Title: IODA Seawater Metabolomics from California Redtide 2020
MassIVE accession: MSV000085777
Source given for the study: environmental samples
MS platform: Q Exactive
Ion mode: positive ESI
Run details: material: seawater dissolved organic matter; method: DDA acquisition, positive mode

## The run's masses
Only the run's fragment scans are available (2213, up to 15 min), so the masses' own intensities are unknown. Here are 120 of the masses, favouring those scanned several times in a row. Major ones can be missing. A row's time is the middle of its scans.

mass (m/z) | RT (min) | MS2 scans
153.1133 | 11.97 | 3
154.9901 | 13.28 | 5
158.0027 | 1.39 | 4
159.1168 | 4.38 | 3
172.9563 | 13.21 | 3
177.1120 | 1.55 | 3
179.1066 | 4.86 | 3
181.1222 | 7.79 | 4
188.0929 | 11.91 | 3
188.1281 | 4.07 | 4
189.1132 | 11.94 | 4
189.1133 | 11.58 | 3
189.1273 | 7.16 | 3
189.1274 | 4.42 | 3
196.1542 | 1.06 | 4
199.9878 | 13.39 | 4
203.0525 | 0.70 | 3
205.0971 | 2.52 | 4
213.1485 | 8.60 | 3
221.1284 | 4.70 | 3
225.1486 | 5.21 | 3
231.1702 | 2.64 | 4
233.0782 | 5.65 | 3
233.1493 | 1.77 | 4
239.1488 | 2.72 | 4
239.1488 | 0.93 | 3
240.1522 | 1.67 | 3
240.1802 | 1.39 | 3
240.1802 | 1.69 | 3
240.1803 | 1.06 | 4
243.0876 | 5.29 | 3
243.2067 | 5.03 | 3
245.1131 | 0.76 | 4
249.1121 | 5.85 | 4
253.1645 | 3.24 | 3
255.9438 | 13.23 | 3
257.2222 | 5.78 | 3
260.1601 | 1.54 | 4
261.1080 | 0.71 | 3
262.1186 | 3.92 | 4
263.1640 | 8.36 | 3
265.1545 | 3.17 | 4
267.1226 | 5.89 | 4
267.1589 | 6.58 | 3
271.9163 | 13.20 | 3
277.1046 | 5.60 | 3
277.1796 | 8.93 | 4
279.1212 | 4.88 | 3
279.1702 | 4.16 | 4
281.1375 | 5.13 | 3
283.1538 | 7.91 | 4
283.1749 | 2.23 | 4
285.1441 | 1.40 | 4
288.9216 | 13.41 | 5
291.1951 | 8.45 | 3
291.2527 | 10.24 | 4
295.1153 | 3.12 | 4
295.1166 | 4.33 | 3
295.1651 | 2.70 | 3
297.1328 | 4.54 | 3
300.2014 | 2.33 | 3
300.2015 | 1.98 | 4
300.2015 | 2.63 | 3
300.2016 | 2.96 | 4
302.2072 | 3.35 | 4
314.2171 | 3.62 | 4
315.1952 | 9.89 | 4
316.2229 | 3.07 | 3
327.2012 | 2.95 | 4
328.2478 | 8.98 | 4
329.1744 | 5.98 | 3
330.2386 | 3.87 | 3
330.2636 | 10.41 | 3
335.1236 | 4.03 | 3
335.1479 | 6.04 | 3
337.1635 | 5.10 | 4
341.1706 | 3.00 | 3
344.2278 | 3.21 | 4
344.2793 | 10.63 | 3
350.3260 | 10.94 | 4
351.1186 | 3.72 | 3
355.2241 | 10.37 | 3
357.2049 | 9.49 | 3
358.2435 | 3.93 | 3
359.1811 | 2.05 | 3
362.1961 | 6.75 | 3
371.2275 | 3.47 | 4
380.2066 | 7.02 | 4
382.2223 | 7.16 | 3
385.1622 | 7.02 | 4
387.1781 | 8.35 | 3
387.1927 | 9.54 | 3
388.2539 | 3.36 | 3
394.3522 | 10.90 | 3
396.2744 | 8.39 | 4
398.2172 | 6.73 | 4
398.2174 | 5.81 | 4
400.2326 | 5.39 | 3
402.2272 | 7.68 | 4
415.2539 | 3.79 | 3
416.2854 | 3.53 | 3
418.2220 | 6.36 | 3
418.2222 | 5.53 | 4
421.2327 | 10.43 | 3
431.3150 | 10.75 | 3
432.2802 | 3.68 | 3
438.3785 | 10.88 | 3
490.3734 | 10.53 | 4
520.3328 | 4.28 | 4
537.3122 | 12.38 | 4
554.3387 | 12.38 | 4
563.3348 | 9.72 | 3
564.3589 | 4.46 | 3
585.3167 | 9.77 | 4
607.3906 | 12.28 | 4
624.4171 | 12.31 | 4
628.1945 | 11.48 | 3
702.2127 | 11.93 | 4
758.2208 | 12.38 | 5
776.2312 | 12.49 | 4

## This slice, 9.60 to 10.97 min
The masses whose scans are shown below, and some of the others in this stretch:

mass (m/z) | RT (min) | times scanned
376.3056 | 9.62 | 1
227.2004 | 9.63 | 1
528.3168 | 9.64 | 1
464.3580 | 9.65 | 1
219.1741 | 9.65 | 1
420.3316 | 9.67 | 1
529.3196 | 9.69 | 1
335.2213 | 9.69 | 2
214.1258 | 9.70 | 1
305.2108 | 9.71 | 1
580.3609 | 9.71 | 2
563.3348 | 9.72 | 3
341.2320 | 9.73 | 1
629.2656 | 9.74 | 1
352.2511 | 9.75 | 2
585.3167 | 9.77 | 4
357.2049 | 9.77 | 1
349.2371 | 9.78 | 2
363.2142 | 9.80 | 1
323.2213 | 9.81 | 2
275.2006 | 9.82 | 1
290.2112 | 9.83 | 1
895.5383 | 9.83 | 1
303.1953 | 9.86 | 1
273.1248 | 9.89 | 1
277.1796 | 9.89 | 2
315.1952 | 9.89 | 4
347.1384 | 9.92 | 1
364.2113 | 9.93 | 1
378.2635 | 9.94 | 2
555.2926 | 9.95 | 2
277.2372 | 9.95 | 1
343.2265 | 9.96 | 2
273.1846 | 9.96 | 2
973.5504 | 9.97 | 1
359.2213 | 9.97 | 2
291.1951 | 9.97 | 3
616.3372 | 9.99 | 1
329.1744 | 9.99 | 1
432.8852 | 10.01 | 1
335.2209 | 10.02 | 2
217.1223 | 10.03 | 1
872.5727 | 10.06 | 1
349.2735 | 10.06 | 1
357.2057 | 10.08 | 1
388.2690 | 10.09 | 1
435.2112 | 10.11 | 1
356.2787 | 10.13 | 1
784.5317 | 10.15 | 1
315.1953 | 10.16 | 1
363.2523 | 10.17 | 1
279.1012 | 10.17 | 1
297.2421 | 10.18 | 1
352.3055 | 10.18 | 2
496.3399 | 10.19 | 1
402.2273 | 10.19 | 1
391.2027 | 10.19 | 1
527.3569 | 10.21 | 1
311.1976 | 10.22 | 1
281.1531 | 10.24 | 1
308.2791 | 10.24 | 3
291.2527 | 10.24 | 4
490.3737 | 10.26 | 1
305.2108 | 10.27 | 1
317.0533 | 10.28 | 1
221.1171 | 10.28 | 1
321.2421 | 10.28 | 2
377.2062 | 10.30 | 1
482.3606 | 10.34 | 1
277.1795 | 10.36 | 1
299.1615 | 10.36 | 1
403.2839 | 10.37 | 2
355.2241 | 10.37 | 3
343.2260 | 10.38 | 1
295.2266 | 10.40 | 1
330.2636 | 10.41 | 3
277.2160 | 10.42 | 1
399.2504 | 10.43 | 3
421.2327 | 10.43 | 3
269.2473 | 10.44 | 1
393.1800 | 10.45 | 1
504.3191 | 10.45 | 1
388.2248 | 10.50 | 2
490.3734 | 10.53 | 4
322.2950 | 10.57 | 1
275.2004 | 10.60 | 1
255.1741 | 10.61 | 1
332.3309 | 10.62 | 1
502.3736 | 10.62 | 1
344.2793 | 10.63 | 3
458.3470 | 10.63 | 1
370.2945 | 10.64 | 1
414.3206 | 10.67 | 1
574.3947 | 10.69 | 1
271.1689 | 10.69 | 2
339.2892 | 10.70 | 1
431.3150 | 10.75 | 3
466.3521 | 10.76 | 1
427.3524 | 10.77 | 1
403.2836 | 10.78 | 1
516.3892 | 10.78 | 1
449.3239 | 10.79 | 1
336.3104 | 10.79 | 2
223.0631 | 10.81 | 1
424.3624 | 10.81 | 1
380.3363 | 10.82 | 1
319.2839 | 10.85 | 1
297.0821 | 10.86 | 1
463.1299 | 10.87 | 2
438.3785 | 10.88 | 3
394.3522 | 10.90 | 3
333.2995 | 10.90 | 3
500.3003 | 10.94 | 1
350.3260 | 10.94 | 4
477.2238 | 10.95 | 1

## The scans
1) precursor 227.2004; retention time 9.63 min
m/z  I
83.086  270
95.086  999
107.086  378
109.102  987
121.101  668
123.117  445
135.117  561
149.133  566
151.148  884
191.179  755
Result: Composition C14H27O2+; not identified further.
Peak formulas, by exact mass:
191.179 = C14H23+ (loss of 2 H2O)
151.148 = C11H19+ (loss of C3H8O2)
149.133 = C11H17+
123.117 = C9H15+
109.102 = C8H13+
107.086 = C8H11+
95.086 = C7H11+
83.086 = C6H11+

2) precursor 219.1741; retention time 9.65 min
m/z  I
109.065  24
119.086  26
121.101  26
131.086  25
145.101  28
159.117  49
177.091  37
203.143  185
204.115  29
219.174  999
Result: Composition C15H23O+; not identified further.
Peak formulas, by exact mass:
219.174 = C15H23O+ (precursor)
203.143 = C14H19O+ (loss of CH4)
159.117 = C12H15+ (loss of C3H8O)
131.086 = C10H11+ (loss of C5H12O)
119.086 = C9H11+
109.065 = C7H9O+

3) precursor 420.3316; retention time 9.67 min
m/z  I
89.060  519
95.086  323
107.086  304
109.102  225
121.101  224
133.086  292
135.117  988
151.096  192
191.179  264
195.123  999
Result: C22H46NO6+; most likely C22H42O6 as [M+NH4]+. No structure assigned.
Peak formulas, by exact mass:
195.123 = C8H19O5+
191.179 = C14H23+
151.096 = C6H15O4+
135.117 = C10H15+
109.102 = C8H13+
107.086 = C8H11+
95.086 = C7H11+

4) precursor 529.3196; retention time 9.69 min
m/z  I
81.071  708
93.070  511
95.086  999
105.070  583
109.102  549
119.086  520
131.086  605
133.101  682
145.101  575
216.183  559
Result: By mass alone: 131.086 C10H11+, 119.086 C9H11+, 109.102 C8H13+, 105.070 C8H9+, 95.086 C7H11+, 93.070 C7H9+, 81.071 C6H9+.

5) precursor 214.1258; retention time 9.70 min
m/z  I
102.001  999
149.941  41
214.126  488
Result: C11H19NOS, seen as [M+H]+; assigned to Octhilinone, CCCCCCCCn1sccc1=O.
Peak formulas, by exact mass:
214.126 = C11H20NOS+ (precursor)
102.001 = C3H4NOS+
Ranked candidates for C11H19NOS [M+H]+:
Octhilinone, CCCCCCCCn1sccc1=O, p=0.93
2-octoxy-1,3-thiazole, CCCCCCCCOc1nccs1, p=0.03
other, p=0.04

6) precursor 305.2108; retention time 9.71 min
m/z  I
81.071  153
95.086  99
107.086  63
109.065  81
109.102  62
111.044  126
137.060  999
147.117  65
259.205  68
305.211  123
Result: Composition C19H29O3+; not identified further.
Peak formulas, by exact mass:
305.211 = C19H29O3+ (precursor)
259.205 = C18H27O+ (loss of CH2O2)
147.117 = C11H15+
137.060 = C8H9O2+
111.044 = C6H7O2+
109.102 = C8H13+
109.065 = C7H9O+
107.086 = C8H11+
95.086 = C7H11+
81.071 = C6H9+

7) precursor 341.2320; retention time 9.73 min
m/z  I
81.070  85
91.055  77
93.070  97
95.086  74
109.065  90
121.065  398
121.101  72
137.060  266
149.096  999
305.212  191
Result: C19H33O5+; most likely C19H32O5 as [M+H]+. No structure assigned.
Peak formulas, by exact mass:
305.212 = C19H29O3+ (loss of 2 H2O)
149.096 = C10H13O+
137.060 = C8H9O2+
121.065 = C8H9O+
109.065 = C7H9O+
95.086 = C7H11+
93.070 = C7H9+
91.055 = C7H7+
81.070 = C6H9+

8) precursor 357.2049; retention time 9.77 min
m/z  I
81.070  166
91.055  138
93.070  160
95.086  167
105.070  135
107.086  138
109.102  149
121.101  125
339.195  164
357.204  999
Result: Ion formula probably C20H30NaO4+. This ion alone may not settle the call.
Peak formulas, by exact mass:
357.204 = C20H30NaO4+ (precursor)
109.102 = C8H13+
107.086 = C8H11+
105.070 = C8H9+
95.086 = C7H11+
93.070 = C7H9+
91.055 = C7H7+
81.070 = C6H9+

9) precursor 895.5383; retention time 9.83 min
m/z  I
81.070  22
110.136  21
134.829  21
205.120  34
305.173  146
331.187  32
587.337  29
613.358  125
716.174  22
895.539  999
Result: By mass alone: 81.070 C6H9+.

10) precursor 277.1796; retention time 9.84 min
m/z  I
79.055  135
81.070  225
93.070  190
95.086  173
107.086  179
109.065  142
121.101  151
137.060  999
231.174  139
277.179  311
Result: Composition C17H25O3+; not identified further.
Peak formulas, by exact mass:
277.179 = C17H25O3+ (precursor)
231.174 = C16H23O+ (loss of CH2O2)
137.060 = C8H9O2+
109.065 = C7H9O+
107.086 = C8H11+
95.086 = C7H11+
93.070 = C7H9+
81.070 = C6H9+
79.055 = C6H7+

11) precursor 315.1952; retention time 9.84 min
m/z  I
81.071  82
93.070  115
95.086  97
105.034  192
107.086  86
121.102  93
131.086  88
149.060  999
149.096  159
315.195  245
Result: Composition C20H27O3+; not identified further.
Peak formulas, by exact mass:
315.195 = C20H27O3+ (precursor)
149.096 = C10H13O+
149.060 = C9H9O2+
131.086 = C10H11+
107.086 = C8H11+
105.034 = C7H5O+
95.086 = C7H11+
93.070 = C7H9+
81.071 = C6H9+

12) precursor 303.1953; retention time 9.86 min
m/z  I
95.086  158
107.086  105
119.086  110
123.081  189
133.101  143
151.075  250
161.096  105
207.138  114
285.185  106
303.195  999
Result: Composition C19H27O3+; not identified further.
Peak formulas, by exact mass:
303.195 = C19H27O3+ (precursor)
285.185 = C19H25O2+ (loss of H2O)
207.138 = C13H19O2+ (loss of C6H8O)
161.096 = C11H13O+
151.075 = C9H11O2+
123.081 = C8H11O+
119.086 = C9H11+
107.086 = C8H11+
95.086 = C7H11+

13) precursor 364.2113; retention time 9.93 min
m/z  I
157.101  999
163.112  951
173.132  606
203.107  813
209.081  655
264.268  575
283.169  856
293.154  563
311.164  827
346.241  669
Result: C20H30NO5+; most likely C20H26O5 as [M+NH4]+. No structure assigned.
Peak formulas, by exact mass:
311.164 = C20H23O3+ (loss of 2 H2O + NH3)
293.154 = C20H21O2+
283.169 = C19H23O2+
209.081 = C11H13O4+
203.107 = C13H15O2+
173.132 = C13H17+
163.112 = C11H15O+
157.101 = C12H13+

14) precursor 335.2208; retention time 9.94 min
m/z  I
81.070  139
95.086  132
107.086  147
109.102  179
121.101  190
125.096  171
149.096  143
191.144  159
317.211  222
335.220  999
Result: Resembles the [M+H-2H2O]+ spectrum of FA 18:2;O3 (m/z 293.2111); the precursor differs by +C2H2O. Ion formula C20H31O4+. The link is tentative.
Peak formulas, by exact mass:
335.220 = C20H31O4+ (precursor)
317.211 = C20H29O3+ (loss of H2O)
191.144 = C13H19O+
149.096 = C10H13O+
125.096 = C8H13O+
109.102 = C8H13+
107.086 = C8H11+
95.086 = C7H11+
81.070 = C6H9+

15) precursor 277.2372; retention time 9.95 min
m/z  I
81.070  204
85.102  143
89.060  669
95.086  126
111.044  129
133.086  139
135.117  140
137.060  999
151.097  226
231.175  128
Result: C15H33O4+; most likely C15H32O4 as [M+H]+. No structure assigned.
Peak formulas, by exact mass:
151.097 = C6H15O4+
135.117 = C10H15+
95.086 = C7H11+
85.102 = C6H13+
81.070 = C6H9+
Ranked candidates for C15H32O4 [M+H]+:
2-[2-(2-nonoxyethoxy)ethoxy]ethanol, CCCCCCCCCOCCOCCOCCO, p=0.44
other, p=0.56

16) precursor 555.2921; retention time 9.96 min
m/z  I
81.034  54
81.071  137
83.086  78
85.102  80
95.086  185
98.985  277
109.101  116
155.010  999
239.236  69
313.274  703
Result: Likely the lipid LPI 16:0 (C25H49O12P, [M+H-H2O]+).
Peak formulas, by exact mass:
313.274 = C19H37O3+
155.010 = C3H8O5P+
109.101 = C8H13+
98.985 = H4O4P+
95.086 = C7H11+
85.102 = C6H13+
83.086 = C6H11+
81.071 = C6H9+
81.034 = C5H5O+

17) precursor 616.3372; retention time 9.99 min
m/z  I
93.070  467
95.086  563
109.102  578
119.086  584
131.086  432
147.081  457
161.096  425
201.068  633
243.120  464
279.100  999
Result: By mass alone: 131.086 C10H11+, 119.086 C9H11+, 109.102 C8H13+, 95.086 C7H11+, 93.070 C7H9+.

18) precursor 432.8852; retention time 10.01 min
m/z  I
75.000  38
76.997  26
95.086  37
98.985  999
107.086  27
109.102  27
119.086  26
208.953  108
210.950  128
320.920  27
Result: Likely inorganic or metal-containing ion.

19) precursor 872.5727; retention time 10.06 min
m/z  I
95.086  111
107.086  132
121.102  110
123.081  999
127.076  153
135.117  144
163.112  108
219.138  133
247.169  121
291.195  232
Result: Ion formula probably C46H82NO14+.
Peak formulas, by exact mass:
291.195 = C18H27O3+
247.169 = C16H23O2+
219.138 = C14H19O2+
163.112 = C11H15O+
135.117 = C10H15+
127.076 = C7H11O2+
123.081 = C8H11O+
107.086 = C8H11+
95.086 = C7H11+

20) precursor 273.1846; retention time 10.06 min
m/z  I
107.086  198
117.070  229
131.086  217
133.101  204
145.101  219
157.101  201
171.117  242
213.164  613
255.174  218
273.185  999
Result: Composition C18H25O2+; not identified further.
Peak formulas, by exact mass:
273.185 = C18H25O2+ (precursor)
255.174 = C18H23O+ (loss of H2O)
213.164 = C16H21+ (loss of C2H4O2)
171.117 = C13H15+
157.101 = C12H13+
131.086 = C10H11+
117.070 = C9H9+
107.086 = C8H11+

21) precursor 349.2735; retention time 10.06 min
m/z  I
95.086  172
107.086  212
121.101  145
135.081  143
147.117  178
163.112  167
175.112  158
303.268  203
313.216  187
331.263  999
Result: Composition C22H37O3+; not identified further.
Peak formulas, by exact mass:
175.112 = C12H15O+
163.112 = C11H15O+
147.117 = C11H15+
135.081 = C9H11O+
107.086 = C8H11+
95.086 = C7H11+
Ranked candidates for C22H36O3 [M+H]+:
CC=Cc1oc(CCCCCCCCCCCCC(=O)O)c(C)c1C (in silico), p=0.06
CCCC=Cc1oc(CCCCCCCCCCC(=O)O)c(C)c1C, p=0.06
other, p=0.88

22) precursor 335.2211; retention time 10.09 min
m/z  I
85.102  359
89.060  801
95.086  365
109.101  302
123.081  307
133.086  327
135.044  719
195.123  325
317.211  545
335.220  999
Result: Neutral losses: H2O to 317.211. By mass alone: 123.081 C8H11O+, 109.101 C8H13+, 95.086 C7H11+, 89.060 C4H9O2+, 85.102 C6H13+. Possible markers: 89.060 (polyethylene glycol unit).

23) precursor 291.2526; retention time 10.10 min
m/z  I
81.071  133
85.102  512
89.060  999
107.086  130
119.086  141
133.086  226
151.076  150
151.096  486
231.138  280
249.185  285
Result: C16H35O4+; most likely C16H34O4 as [M+H]+. No structure assigned. Likely class: Organooxygen compounds.
Peak formulas, by exact mass:
151.096 = C6H15O4+
119.086 = C9H11+
107.086 = C8H11+
85.102 = C6H13+
81.071 = C6H9+
Ranked candidates for C16H34O4 [M+H]+:
2-[2-(2-decoxyethoxy)ethoxy]ethanol, CCCCCCCCCCOCCOCCOCCO, p=0.27
2-[2-[2-(8-methylnonoxy)ethoxy]ethoxy]ethanol, CC(C)CCCCCCCOCCOCCOCCO, p=0.04
other, p=0.69

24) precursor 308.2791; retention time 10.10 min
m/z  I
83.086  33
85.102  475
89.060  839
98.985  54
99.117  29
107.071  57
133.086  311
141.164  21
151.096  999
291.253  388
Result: Appears at about the same time as scan 23, and together they fit one molecule, C16H34O4, as [M+H]+ there and [M+NH4]+ here. [M+NH4]+ of C16H34O4; a weak lead is 2-[2-(2-decoxyethoxy)ethoxy]ethanol, CCCCCCCCCCOCCOCCOCCO or something close to it. Likely class: Organooxygen compounds.
Peak formulas, by exact mass:
291.253 = C16H35O4+ (loss of NH3)
151.096 = C6H15O4+
107.071 = C4H11O3+
85.102 = C6H13+

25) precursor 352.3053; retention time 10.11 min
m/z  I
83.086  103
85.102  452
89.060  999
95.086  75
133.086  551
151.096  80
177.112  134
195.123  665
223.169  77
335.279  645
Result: C18H42NO5+; most likely C18H38O5 as [M+NH4]+. No structure assigned. Likely class: Organooxygen compounds.
Peak formulas, by exact mass:
335.279 = C18H39O5+ (loss of NH3)
195.123 = C8H19O5+
151.096 = C6H15O4+
95.086 = C7H11+
85.102 = C6H13+
83.086 = C6H11+
Ranked candidates for C18H38O5 [M+NH4]+:
2-[2-[2-(2-decoxyethoxy)ethoxy]ethoxy]ethanol, CCCCCCCCCCOCCOCCOCCOCCO, p=0.37
2-[2-[2-[2-(8-methylnonoxy)ethoxy]ethoxy]ethoxy]ethanol, CC(C)CCCCCCCOCCOCCOCCOCCO, p=0.05
other, p=0.58

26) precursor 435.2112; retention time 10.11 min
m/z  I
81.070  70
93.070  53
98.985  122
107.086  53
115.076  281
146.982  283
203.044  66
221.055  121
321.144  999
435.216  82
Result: C18H37NaO8P+; most likely C18H37O8P as [M+Na]+. No structure assigned. Likely class: Organic phosphoric acids and derivatives.
Peak formulas, by exact mass:
435.216 = C18H37NaO8P+ (precursor)
321.144 = C12H27NaO6P+
221.055 = C6H15NaO5P+
203.044 = C6H13NaO4P+
146.982 = C2H5NaO4P+
115.076 = C6H11O2+
107.086 = C8H11+
93.070 = C7H9+
81.070 = C6H9+
Ranked candidates for C18H37O8P [M+Na]+:
bis(2-butoxyethyl) 2-(4-oxobutoxy)ethyl phosphate, CCCCOCCOP(=O)(OCCOCCCC)OCCOCCCC=O, p=0.11
CCCCOCCOP(=O)(OCCOCCCC)OCCOC(=O)CCC (in silico), p=0.08
CCCCOCCOP(=O)(OCCOCCCC)OCCOC(=O)C(C)C (in silico), p=0.03
other, p=0.78

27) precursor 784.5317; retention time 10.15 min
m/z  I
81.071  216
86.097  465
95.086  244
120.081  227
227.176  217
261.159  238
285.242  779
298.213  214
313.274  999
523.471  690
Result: By mass alone: 120.081 C8H10N+, 95.086 C7H11+, 86.097 C5H12N+, 81.071 C6H9+. Possible markers: 120.081 (phenylalanine immonium).

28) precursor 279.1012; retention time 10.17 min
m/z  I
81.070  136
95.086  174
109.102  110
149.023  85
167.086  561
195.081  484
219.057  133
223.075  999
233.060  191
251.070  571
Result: Composition C18H15O3+; not identified further.
Peak formulas, by exact mass:
251.070 = C16H11O3+ (loss of C2H4)
233.060 = C16H9O2+ (loss of C2H6O)
223.075 = C15H11O2+ (loss of C3H4O)
195.081 = C14H11O+ (loss of C4H4O2)
167.086 = C13H11+
149.023 = C8H5O3+
81.070 = C6H9+

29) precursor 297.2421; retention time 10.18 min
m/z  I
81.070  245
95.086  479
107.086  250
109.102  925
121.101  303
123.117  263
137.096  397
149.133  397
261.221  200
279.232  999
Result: Composition C18H33O3+; not identified further.
Peak formulas, by exact mass:
279.232 = C18H31O2+ (loss of H2O)
261.221 = C18H29O+ (loss of 2 H2O)
149.133 = C11H17+
137.096 = C9H13O+
123.117 = C9H15+
109.102 = C8H13+
107.086 = C8H11+
95.086 = C7H11+
81.070 = C6H9+

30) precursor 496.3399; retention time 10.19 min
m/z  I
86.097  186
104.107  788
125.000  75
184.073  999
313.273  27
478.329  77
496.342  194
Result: Level 3: LPC 16:0 | C24H50NO7P | [M+H]+.
Peak formulas, by exact mass:
496.342 = C24H51NO7P+ (precursor)
478.329 = C24H49NO6P+ (loss of H2O)
184.073 = C5H15NO4P+
125.000 = C2H6O4P+
104.107 = C5H14NO+
86.097 = C5H12N+

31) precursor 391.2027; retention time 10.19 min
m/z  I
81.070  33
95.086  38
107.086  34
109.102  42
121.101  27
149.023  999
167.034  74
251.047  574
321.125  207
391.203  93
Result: Composition C22H32O4P+; not identified further.

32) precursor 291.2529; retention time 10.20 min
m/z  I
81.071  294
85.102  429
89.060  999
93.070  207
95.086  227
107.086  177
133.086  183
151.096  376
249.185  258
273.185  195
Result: Elutes with scan 24, and the two masses fit one molecule, C16H34O4, as [M+NH4]+ there and [M+H]+ here. The ion is then C16H35O4+.
Peak formulas, by exact mass:
151.096 = C6H15O4+
107.086 = C8H11+
95.086 = C7H11+
93.070 = C7H9+
85.102 = C6H13+
81.071 = C6H9+
Ranked candidates for C16H34O4 [M+H]+:
2-[2-(2-decoxyethoxy)ethoxy]ethanol, CCCCCCCCCCOCCOCCOCCO, p=0.14
2-[2-[2-(3-methylnonoxy)ethoxy]ethoxy]ethanol, CCCCCCC(C)CCOCCOCCOCCO, p=0.05
1-[2-(2-hydroxyethoxy)ethoxy]dodecan-2-ol, CCCCCCCCCCC(O)COCCOCCO, p=0.03
other, p=0.78

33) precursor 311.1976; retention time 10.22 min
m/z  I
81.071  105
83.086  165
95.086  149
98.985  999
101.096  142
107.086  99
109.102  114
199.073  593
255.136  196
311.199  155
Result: C14H32O5P+; most likely C14H31O5P as [M+H]+. No structure assigned. Likely class: Organic phosphoric acids and derivatives.
Peak formulas, by exact mass:
311.199 = C14H32O5P+ (precursor)
255.136 = C10H24O5P+ (loss of C4H8)
199.073 = C6H16O5P+
109.102 = C8H13+
107.086 = C8H11+
101.096 = C6H13O+
98.985 = H4O4P+
95.086 = C7H11+
83.086 = C6H11+
81.071 = C6H9+
Ranked candidates for C14H31O5P [M+H]+:
CCCCOCCOP(=O)(OCCCC)OCCCC (in silico), p=0.21
other, p=0.79

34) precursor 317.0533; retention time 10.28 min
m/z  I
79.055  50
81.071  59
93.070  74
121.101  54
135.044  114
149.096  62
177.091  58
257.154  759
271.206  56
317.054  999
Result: By mass alone: 93.070 C7H9+, 81.071 C6H9+, 79.055 C6H7+.

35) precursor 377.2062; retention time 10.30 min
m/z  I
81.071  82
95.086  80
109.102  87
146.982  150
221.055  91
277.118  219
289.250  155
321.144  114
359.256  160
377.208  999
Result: C16H35NaO6P+; most likely C16H35O6P as [M+Na]+. No structure assigned. This ion alone may not settle the call.
Peak formulas, by exact mass:
377.208 = C16H35NaO6P+ (precursor)
321.144 = C12H27NaO6P+ (loss of C4H8)
277.118 = C10H23NaO5P+
221.055 = C6H15NaO5P+
146.982 = C2H5NaO4P+
109.102 = C8H13+
95.086 = C7H11+
81.071 = C6H9+

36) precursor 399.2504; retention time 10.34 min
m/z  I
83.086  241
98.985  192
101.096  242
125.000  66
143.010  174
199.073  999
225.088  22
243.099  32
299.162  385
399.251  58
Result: Neutral formula C18H39O7P ([M+H]+); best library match Tri(butoxyethyl)phosphate, SMILES CCCCOCCOP(=O)(OCCOCCCC)OCCOCCCC. Class: Organic acids and derivatives / Organic phosphoric acids and derivatives.
Peak formulas, by exact mass:
399.251 = C18H40O7P+ (precursor)
299.162 = C12H28O6P+
243.099 = C8H20O6P+
225.088 = C8H18O5P+
199.073 = C6H16O5P+
143.010 = C2H8O5P+
125.000 = C2H6O4P+
101.096 = C6H13O+
98.985 = H4O4P+
83.086 = C6H11+

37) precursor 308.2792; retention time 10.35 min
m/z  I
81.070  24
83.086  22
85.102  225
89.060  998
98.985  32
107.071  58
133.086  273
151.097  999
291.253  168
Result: This mass peaks at the same time as that of scan 23, and the two masses fit one molecule, C16H34O4, as [M+H]+ there and [M+NH4]+ here. [M+NH4]+ of C16H34O4; a weak lead is 2-[2-(2-decoxyethoxy)ethoxy]ethanol, CCCCCCCCCCOCCOCCOCCO or something close to it. Likely class: Organooxygen compounds.
Peak formulas, by exact mass:
291.253 = C16H35O4+ (loss of NH3)
151.097 = C6H15O4+
107.071 = C4H11O3+
85.102 = C6H13+

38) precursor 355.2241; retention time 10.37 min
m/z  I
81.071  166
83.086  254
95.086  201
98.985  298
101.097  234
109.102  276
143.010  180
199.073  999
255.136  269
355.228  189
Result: Elutes with scan 35, and together they fit one molecule, C16H35O6P, as [M+Na]+ there and [M+H]+ here. The ion is then C16H36O6P+.
Peak formulas, by exact mass:
355.228 = C16H36O6P+ (precursor)
255.136 = C10H24O5P+
199.073 = C6H16O5P+
143.010 = C2H8O5P+
109.102 = C8H13+
101.097 = C6H13O+
98.985 = H4O4P+
95.086 = C7H11+
83.086 = C6H11+
81.071 = C6H9+
Ranked candidates for C16H35O6P [M+H]+:
CCCCOCCOP(=O)(OCCCC)OCCOCCCC (in silico), p=0.21
other, p=0.79

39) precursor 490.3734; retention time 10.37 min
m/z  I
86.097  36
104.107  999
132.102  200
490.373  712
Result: Likely LDGCC 16:0, CCCCCCCCCCCCCCCC(=O)OCC(O)COC(OCC[N+](C)(C)C)C(=O)[O-] or a close isomer (C26H51NO7, [M+H]+).
Peak formulas, by exact mass:
490.373 = C26H52NO7+ (precursor)
132.102 = C6H14NO2+
104.107 = C5H14NO+

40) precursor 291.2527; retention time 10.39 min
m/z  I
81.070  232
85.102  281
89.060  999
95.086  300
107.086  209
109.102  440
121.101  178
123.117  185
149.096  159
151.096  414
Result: This mass peaks at the same time as that of scan 24, and the two masses fit one molecule, C16H34O4, as [M+NH4]+ there and [M+H]+ here. The ion is then C16H35O4+.
Peak formulas, by exact mass:
151.096 = C6H15O4+
123.117 = C9H15+
109.102 = C8H13+
107.086 = C8H11+
95.086 = C7H11+
85.102 = C6H13+
81.070 = C6H9+

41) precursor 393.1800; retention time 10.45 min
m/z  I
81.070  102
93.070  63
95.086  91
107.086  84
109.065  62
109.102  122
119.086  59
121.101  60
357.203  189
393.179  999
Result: By mass alone: 119.086 C9H11+, 109.102 C8H13+, 109.065 C7H9O+, 107.086 C8H11+, 95.086 C7H11+, 93.070 C7H9+, 81.070 C6H9+.

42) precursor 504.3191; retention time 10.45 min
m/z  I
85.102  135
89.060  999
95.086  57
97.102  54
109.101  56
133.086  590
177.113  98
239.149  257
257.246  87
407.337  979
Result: Likely C12-alkyl-5-ethoxy-sulfate, CCCCCCCCCCCCOCCOCCOCCOCCOCCOS(=O)(=O)O or a close isomer (C22H46O9S, [M+NH4]+). Likely class: Organic sulfuric acids and derivatives.
Peak formulas, by exact mass:
407.337 = C22H47O6+ (loss of H3NO3S)
239.149 = C10H23O6+
177.113 = C8H17O4+
109.101 = C8H13+
97.102 = C7H13+
95.086 = C7H11+
89.060 = C4H9O2+
85.102 = C6H13+

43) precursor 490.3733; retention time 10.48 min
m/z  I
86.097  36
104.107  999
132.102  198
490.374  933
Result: Likely LDGCC 16:0, CCCCCCCCCCCCCCCC(=O)OCC(O)COC(OCC[N+](C)(C)C)C(=O)[O-] or a close isomer (C26H51NO7, [M+H]+).
Peak formulas, by exact mass:
490.374 = C26H52NO7+ (precursor)
132.102 = C6H14NO2+
104.107 = C5H14NO+

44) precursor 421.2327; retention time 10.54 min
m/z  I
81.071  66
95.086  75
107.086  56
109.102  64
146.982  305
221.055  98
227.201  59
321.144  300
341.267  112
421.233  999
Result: This mass peaks at the same time as that of scan 36, and the two masses fit one molecule, C18H39O7P, as [M+H]+ there and [M+Na]+ here. Likely Tri(butoxyethyl)phosphate, CCCCOCCOP(=O)(OCCOCCCC)OCCOCCCC (C18H39O7P, [M+Na]+). Likely class: Organic phosphoric acids and derivatives.
Peak formulas, by exact mass:
421.233 = C18H39NaO7P+ (precursor)
341.267 = C18H38NaO4+ (loss of HPO3)
321.144 = C12H27NaO6P+
227.201 = C14H27O2+
221.055 = C6H15NaO5P+
146.982 = C2H5NaO4P+
109.102 = C8H13+
107.086 = C8H11+
95.086 = C7H11+
81.071 = C6H9+
Ranked candidates for C18H39O7P [M+Na]+:
Tri(butoxyethyl)phosphate, CCCCOCCOP(=O)(OCCOCCCC)OCCOCCCC, p=0.77
tris(6-hydroxyhexyl) phosphate, O=P(OCCCCCCO)(OCCCCCCO)OCCCCCCO, p=0.07
tris[2-(2-methylpropoxy)ethyl] phosphate, CC(C)COCCOP(=O)(OCCOCC(C)C)OCCOCC(C)C, p=0.04
other, p=0.12

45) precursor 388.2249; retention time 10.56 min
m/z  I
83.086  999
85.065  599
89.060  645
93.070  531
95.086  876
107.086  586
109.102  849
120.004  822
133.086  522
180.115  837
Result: By mass alone: 109.102 C8H13+, 107.086 C8H11+, 95.086 C7H11+, 93.070 C7H9+, 89.060 C4H9O2+, 85.065 C5H9O+, 83.086 C6H11+. Possible markers: 89.060 (polyethylene glycol unit).

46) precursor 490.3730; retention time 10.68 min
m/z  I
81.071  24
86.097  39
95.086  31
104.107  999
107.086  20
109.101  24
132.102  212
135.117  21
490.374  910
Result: Likely LDGCC 16:0, CCCCCCCCCCCCCCCC(=O)OCC(O)COC(OCC[N+](C)(C)C)C(=O)[O-] or a close isomer (C26H51NO7, [M+H]+).
Peak formulas, by exact mass:
490.374 = C26H52NO7+ (precursor)
132.102 = C6H14NO2+
104.107 = C5H14NO+

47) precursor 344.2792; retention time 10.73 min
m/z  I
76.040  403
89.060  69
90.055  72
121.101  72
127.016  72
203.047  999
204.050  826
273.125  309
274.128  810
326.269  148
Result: Ion formula probably C19H38NO4+. Some main peaks are unassigned, so the spectrum may be mixed.

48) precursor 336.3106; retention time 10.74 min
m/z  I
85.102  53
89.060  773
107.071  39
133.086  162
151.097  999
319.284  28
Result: Likely Triethylene Glycol Monododecyl Ether, CCCCCCCCCCCCOCCOCCOCCO or a close isomer (C18H38O4, [M+NH4]+). Likely class: Organooxygen compounds.
Peak formulas, by exact mass:
151.097 = C6H15O4+
85.102 = C6H13+

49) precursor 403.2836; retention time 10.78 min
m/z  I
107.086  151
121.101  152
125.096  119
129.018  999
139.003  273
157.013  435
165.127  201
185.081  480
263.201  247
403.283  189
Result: Ion formula probably C25H39O4+.
Peak formulas, by exact mass:
403.283 = C25H39O4+ (precursor)
263.201 = C17H27O2+
185.081 = C9H13O4+
165.127 = C11H17O+
129.018 = C5H5O4+
125.096 = C8H13O+
107.086 = C8H11+

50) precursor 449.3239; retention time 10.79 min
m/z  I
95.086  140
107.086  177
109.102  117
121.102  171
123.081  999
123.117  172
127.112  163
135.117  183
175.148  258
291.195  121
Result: Ion formula probably C27H45O5+. This ion alone may not settle the call.
Peak formulas, by exact mass:
291.195 = C18H27O3+
175.148 = C13H19+
135.117 = C10H15+
127.112 = C8H15O+
123.117 = C9H15+
123.081 = C8H11O+
109.102 = C8H13+
107.086 = C8H11+
95.086 = C7H11+

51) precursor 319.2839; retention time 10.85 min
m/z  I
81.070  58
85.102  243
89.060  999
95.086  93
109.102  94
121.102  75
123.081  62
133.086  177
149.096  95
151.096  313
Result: Appears at about the same time as scan 48, and the two masses fit one molecule, C18H38O4, as [M+NH4]+ there and [M+H]+ here. Likely Triethylene Glycol Monododecyl Ether, CCCCCCCCCCCCOCCOCCOCCO or a close isomer (C18H38O4, [M+H]+). Likely class: Organooxygen compounds.
Peak formulas, by exact mass:
151.096 = C6H15O4+
123.081 = C8H11O+
109.102 = C8H13+
95.086 = C7H11+
85.102 = C6H13+
81.070 = C6H9+

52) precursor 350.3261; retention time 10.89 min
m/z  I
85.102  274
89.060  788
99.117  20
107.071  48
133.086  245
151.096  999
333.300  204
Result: [M+NH4]+ of C19H40O4; a weak lead is 2-[2-(2-tridecoxyethoxy)ethoxy]ethanol, CCCCCCCCCCCCCOCCOCCOCCO or something close to it. Likely class: Organooxygen compounds.
Peak formulas, by exact mass:
333.300 = C19H41O4+ (loss of NH3)
151.096 = C6H15O4+
107.071 = C4H11O3+
85.102 = C6H13+

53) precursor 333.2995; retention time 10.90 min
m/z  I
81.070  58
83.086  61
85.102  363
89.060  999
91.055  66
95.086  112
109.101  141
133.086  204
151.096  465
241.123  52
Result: Elutes with scan 52, and together they fit one molecule, C19H40O4, as [M+NH4]+ there and [M+H]+ here. [M+H]+ of C19H40O4; a weak lead is 2-[2-(2-tridecoxyethoxy)ethoxy]ethanol, CCCCCCCCCCCCCOCCOCCOCCO or something close to it. Likely class: Organooxygen compounds.
Peak formulas, by exact mass:
151.096 = C6H15O4+
109.101 = C8H13+
95.086 = C7H11+
91.055 = C7H7+
85.102 = C6H13+
83.086 = C6H11+
81.070 = C6H9+
Ranked candidates for C19H40O4 [M+H]+:
2-[2-(2-tridecoxyethoxy)ethoxy]ethanol, CCCCCCCCCCCCCOCCOCCOCCO, p=0.18
other, p=0.82

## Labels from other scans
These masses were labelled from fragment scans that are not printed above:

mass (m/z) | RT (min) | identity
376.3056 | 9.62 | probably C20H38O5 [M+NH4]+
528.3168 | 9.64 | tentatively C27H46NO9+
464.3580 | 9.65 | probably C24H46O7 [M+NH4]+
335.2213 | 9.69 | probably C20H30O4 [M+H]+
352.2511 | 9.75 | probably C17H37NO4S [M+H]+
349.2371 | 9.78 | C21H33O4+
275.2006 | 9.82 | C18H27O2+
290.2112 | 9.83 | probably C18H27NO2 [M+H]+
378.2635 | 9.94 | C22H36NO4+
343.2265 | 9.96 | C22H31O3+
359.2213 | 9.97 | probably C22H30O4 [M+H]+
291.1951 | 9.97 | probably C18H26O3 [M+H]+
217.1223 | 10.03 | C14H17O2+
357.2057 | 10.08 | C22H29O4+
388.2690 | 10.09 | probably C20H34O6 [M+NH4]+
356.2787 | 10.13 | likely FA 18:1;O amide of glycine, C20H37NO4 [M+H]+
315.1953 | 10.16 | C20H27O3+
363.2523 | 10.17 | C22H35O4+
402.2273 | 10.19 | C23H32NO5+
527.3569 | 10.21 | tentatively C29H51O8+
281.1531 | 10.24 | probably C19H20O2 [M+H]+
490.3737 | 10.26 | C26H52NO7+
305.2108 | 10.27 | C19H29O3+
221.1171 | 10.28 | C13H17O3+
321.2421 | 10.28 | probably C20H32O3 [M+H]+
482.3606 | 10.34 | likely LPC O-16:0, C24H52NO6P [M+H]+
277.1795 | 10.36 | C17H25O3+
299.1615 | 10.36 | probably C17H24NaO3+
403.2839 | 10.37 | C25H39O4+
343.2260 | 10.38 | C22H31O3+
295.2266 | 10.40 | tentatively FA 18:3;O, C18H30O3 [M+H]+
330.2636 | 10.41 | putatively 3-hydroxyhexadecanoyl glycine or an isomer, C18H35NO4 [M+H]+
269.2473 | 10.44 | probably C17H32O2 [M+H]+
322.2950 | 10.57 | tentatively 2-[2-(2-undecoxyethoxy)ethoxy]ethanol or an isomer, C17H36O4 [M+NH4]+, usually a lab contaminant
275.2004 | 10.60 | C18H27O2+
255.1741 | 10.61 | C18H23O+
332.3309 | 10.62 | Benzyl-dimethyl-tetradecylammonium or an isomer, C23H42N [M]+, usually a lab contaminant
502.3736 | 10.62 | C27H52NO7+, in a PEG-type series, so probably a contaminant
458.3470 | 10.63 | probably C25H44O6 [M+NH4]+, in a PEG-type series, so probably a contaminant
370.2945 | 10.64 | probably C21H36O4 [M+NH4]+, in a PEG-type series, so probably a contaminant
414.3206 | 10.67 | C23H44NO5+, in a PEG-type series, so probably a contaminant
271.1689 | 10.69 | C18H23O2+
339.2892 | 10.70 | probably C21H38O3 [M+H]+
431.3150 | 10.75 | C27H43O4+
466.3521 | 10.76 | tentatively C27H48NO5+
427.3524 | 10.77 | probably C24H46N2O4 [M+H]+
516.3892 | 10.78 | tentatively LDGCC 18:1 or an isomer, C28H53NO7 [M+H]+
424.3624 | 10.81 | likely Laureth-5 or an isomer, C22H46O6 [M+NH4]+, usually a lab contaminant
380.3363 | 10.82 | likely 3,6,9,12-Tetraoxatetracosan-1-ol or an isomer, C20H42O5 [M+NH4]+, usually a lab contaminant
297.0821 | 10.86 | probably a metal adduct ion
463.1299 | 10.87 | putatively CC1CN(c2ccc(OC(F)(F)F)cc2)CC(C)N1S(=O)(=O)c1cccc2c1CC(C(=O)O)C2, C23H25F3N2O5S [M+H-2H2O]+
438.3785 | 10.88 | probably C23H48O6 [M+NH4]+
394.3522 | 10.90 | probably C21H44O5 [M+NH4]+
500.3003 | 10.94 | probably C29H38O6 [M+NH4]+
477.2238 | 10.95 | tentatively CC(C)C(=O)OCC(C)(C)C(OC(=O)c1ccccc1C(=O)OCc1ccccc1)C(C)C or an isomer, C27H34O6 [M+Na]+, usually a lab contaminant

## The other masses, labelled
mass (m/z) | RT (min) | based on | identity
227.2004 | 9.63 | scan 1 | C14H27O2+
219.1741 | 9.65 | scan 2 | C15H23O+
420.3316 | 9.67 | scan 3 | probably C22H42O6 [M+NH4]+
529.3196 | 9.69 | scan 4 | unlabelled
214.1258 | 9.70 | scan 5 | Octhilinone, C11H19NOS [M+H]+, usually a lab contaminant
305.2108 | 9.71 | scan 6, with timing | probably [M+H-2H2O]+ of the molecule that gives 341.2320 (C19H32O5)
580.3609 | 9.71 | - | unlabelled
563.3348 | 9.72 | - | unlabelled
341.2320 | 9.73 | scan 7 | probably C19H32O5 [M+H]+
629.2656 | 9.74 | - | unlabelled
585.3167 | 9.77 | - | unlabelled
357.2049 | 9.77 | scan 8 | tentatively C20H30NaO4+
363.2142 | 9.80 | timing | probably [M+Na]+ of the molecule that gives 341.2320 (C19H32O5)
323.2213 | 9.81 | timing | probably [M+H-H2O]+ of the molecule that gives 341.2320 (C19H32O5)
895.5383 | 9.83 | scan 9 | unlabelled
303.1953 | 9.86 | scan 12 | C19H27O3+
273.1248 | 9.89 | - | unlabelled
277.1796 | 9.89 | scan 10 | C17H25O3+
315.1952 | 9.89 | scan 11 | C20H27O3+
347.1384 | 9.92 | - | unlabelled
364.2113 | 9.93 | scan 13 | probably C20H26O5 [M+NH4]+
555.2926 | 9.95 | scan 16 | likely LPI 16:0, C25H49O12P [M+H-H2O]+
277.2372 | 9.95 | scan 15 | probably C15H32O4 [M+H]+
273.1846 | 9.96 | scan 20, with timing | probably [M+H-H2O]+ of the molecule that gives 291.1951 (C18H26O3)
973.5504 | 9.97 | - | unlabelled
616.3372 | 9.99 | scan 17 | unlabelled
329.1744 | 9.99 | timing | probably [M+H-H2O]+ of the molecule that gives 364.2113 (C20H26O5)
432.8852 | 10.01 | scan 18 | probably an inorganic or metal-containing ion
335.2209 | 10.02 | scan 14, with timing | probably [M+H-2H2O]+ of the molecule that gives 388.2690 (C20H34O6)
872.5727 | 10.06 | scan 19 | tentatively C46H82NO14+
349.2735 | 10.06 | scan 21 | C22H37O3+
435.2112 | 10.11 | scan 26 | probably C18H37O8P [M+Na]+
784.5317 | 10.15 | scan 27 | unlabelled
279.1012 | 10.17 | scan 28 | C18H15O3+
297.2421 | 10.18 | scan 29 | C18H33O3+
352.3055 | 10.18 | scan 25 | probably C18H38O5 [M+NH4]+
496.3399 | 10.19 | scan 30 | LPC 16:0, C24H50NO7P [M+H]+
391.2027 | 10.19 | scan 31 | probably C22H32O4P+
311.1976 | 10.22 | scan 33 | probably C14H31O5P [M+H]+
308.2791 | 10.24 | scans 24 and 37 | tentatively 2-[2-(2-decoxyethoxy)ethoxy]ethanol or an isomer, C16H34O4 [M+NH4]+, usually a lab contaminant
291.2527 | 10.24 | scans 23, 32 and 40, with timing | probably [M+H]+ of the molecule that gives 308.2791 (tentatively 2-[2-(2-decoxyethoxy)ethoxy]ethanol or an isomer), usually a lab contaminant
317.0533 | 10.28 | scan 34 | unlabelled
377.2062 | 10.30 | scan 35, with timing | probably [M+Na]+ of the molecule that gives 355.2241 (C16H35O6P)
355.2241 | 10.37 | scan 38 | probably C16H35O6P [M+H]+
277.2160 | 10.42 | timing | probably [M+H-H2O]+ of the molecule that gives 295.2266 (tentatively FA 18:3;O)
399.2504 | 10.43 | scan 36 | putatively Tri(butoxyethyl)phosphate, C18H39O7P [M+H]+, usually a lab contaminant
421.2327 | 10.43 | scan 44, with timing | probably [M+Na]+ of the molecule that gives 399.2504 (putatively Tri(butoxyethyl)phosphate), usually a lab contaminant
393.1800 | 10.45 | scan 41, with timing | probably [M+K]+ of the molecule that gives 355.2241 (C16H35O6P)
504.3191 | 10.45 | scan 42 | likely C12-alkyl-5-ethoxy-sulfate or an isomer, C22H46O9S [M+NH4]+, usually a lab contaminant
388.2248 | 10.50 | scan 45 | unlabelled
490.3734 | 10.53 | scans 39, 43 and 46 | likely LDGCC 16:0 or an isomer, C26H51NO7 [M+H]+
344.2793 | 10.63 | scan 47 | tentatively C19H38NO4+ (the spectrum may be mixed)
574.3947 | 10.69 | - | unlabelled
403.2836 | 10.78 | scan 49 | tentatively C25H39O4+
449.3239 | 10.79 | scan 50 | tentatively C27H45O5+
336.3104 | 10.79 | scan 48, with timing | probably [M+NH4]+ of the molecule that gives 319.2839 (likely Triethylene Glycol Monododecyl Ether or an isomer), usually a lab contaminant
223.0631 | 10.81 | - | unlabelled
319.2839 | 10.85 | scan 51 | likely Triethylene Glycol Monododecyl Ether or an isomer, C18H38O4 [M+H]+, usually a lab contaminant
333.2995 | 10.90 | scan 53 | tentatively 2-[2-(2-tridecoxyethoxy)ethoxy]ethanol or an isomer, C19H40O4 [M+H]+, usually a lab contaminant
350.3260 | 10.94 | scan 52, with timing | probably [M+NH4]+ of the molecule that gives 333.2995 (tentatively 2-[2-(2-tridecoxyethoxy)ethoxy]ethanol or an isomer), usually a lab contaminant

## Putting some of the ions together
- At 9.73 min, 4 masses probably come from one molecule, C19H32O5: 341.2320 [M+H]+, 363.2142 [M+Na]+, 323.2213 [M+H-H2O]+ and 305.2108 [M+H-2H2O]+.
- At 9.93 min, 2 masses probably come from one molecule, C20H26O5: 364.2113 [M+NH4]+ and 329.1744 [M+H-H2O]+.
- At 9.97 min, 2 masses probably come from one molecule, C18H26O3: 291.1951 [M+H]+ and 273.1846 [M+H-H2O]+.
- At 10.09 min, 2 masses probably come from one molecule, C20H34O6: 388.2690 [M+NH4]+ and 335.2209 [M+H-2H2O]+.
- At 10.24 min, 2 masses probably come from one molecule, tentatively 2-[2-(2-decoxyethoxy)ethoxy]ethanol or an isomer (C16H34O4), usually a lab contaminant: 308.2791 [M+NH4]+ and 291.2527 [M+H]+.
- At 10.37 min, 3 masses probably come from one molecule, C16H35O6P: 355.2241 [M+H]+, 377.2062 [M+Na]+ and 393.1800 [M+K]+.
- At 10.40 min, 2 masses probably come from one molecule, tentatively FA 18:3;O (C18H30O3): 295.2266 [M+H]+ and 277.2160 [M+H-H2O]+.
- At 10.43 min, 2 masses probably come from one molecule, putatively Tri(butoxyethyl)phosphate (C18H39O7P), usually a lab contaminant: 399.2504 [M+H]+ and 421.2327 [M+Na]+.
- At 10.85 min, 2 masses probably come from one molecule, likely Triethylene Glycol Monododecyl Ether or an isomer (C18H38O4), usually a lab contaminant: 319.2839 [M+H]+ and 336.3104 [M+NH4]+.
- At 10.90 min, 2 masses probably come from one molecule, tentatively 2-[2-(2-tridecoxyethoxy)ethoxy]ethanol or an isomer (C19H40O4), usually a lab contaminant: 333.2995 [M+H]+ and 350.3260 [M+NH4]+.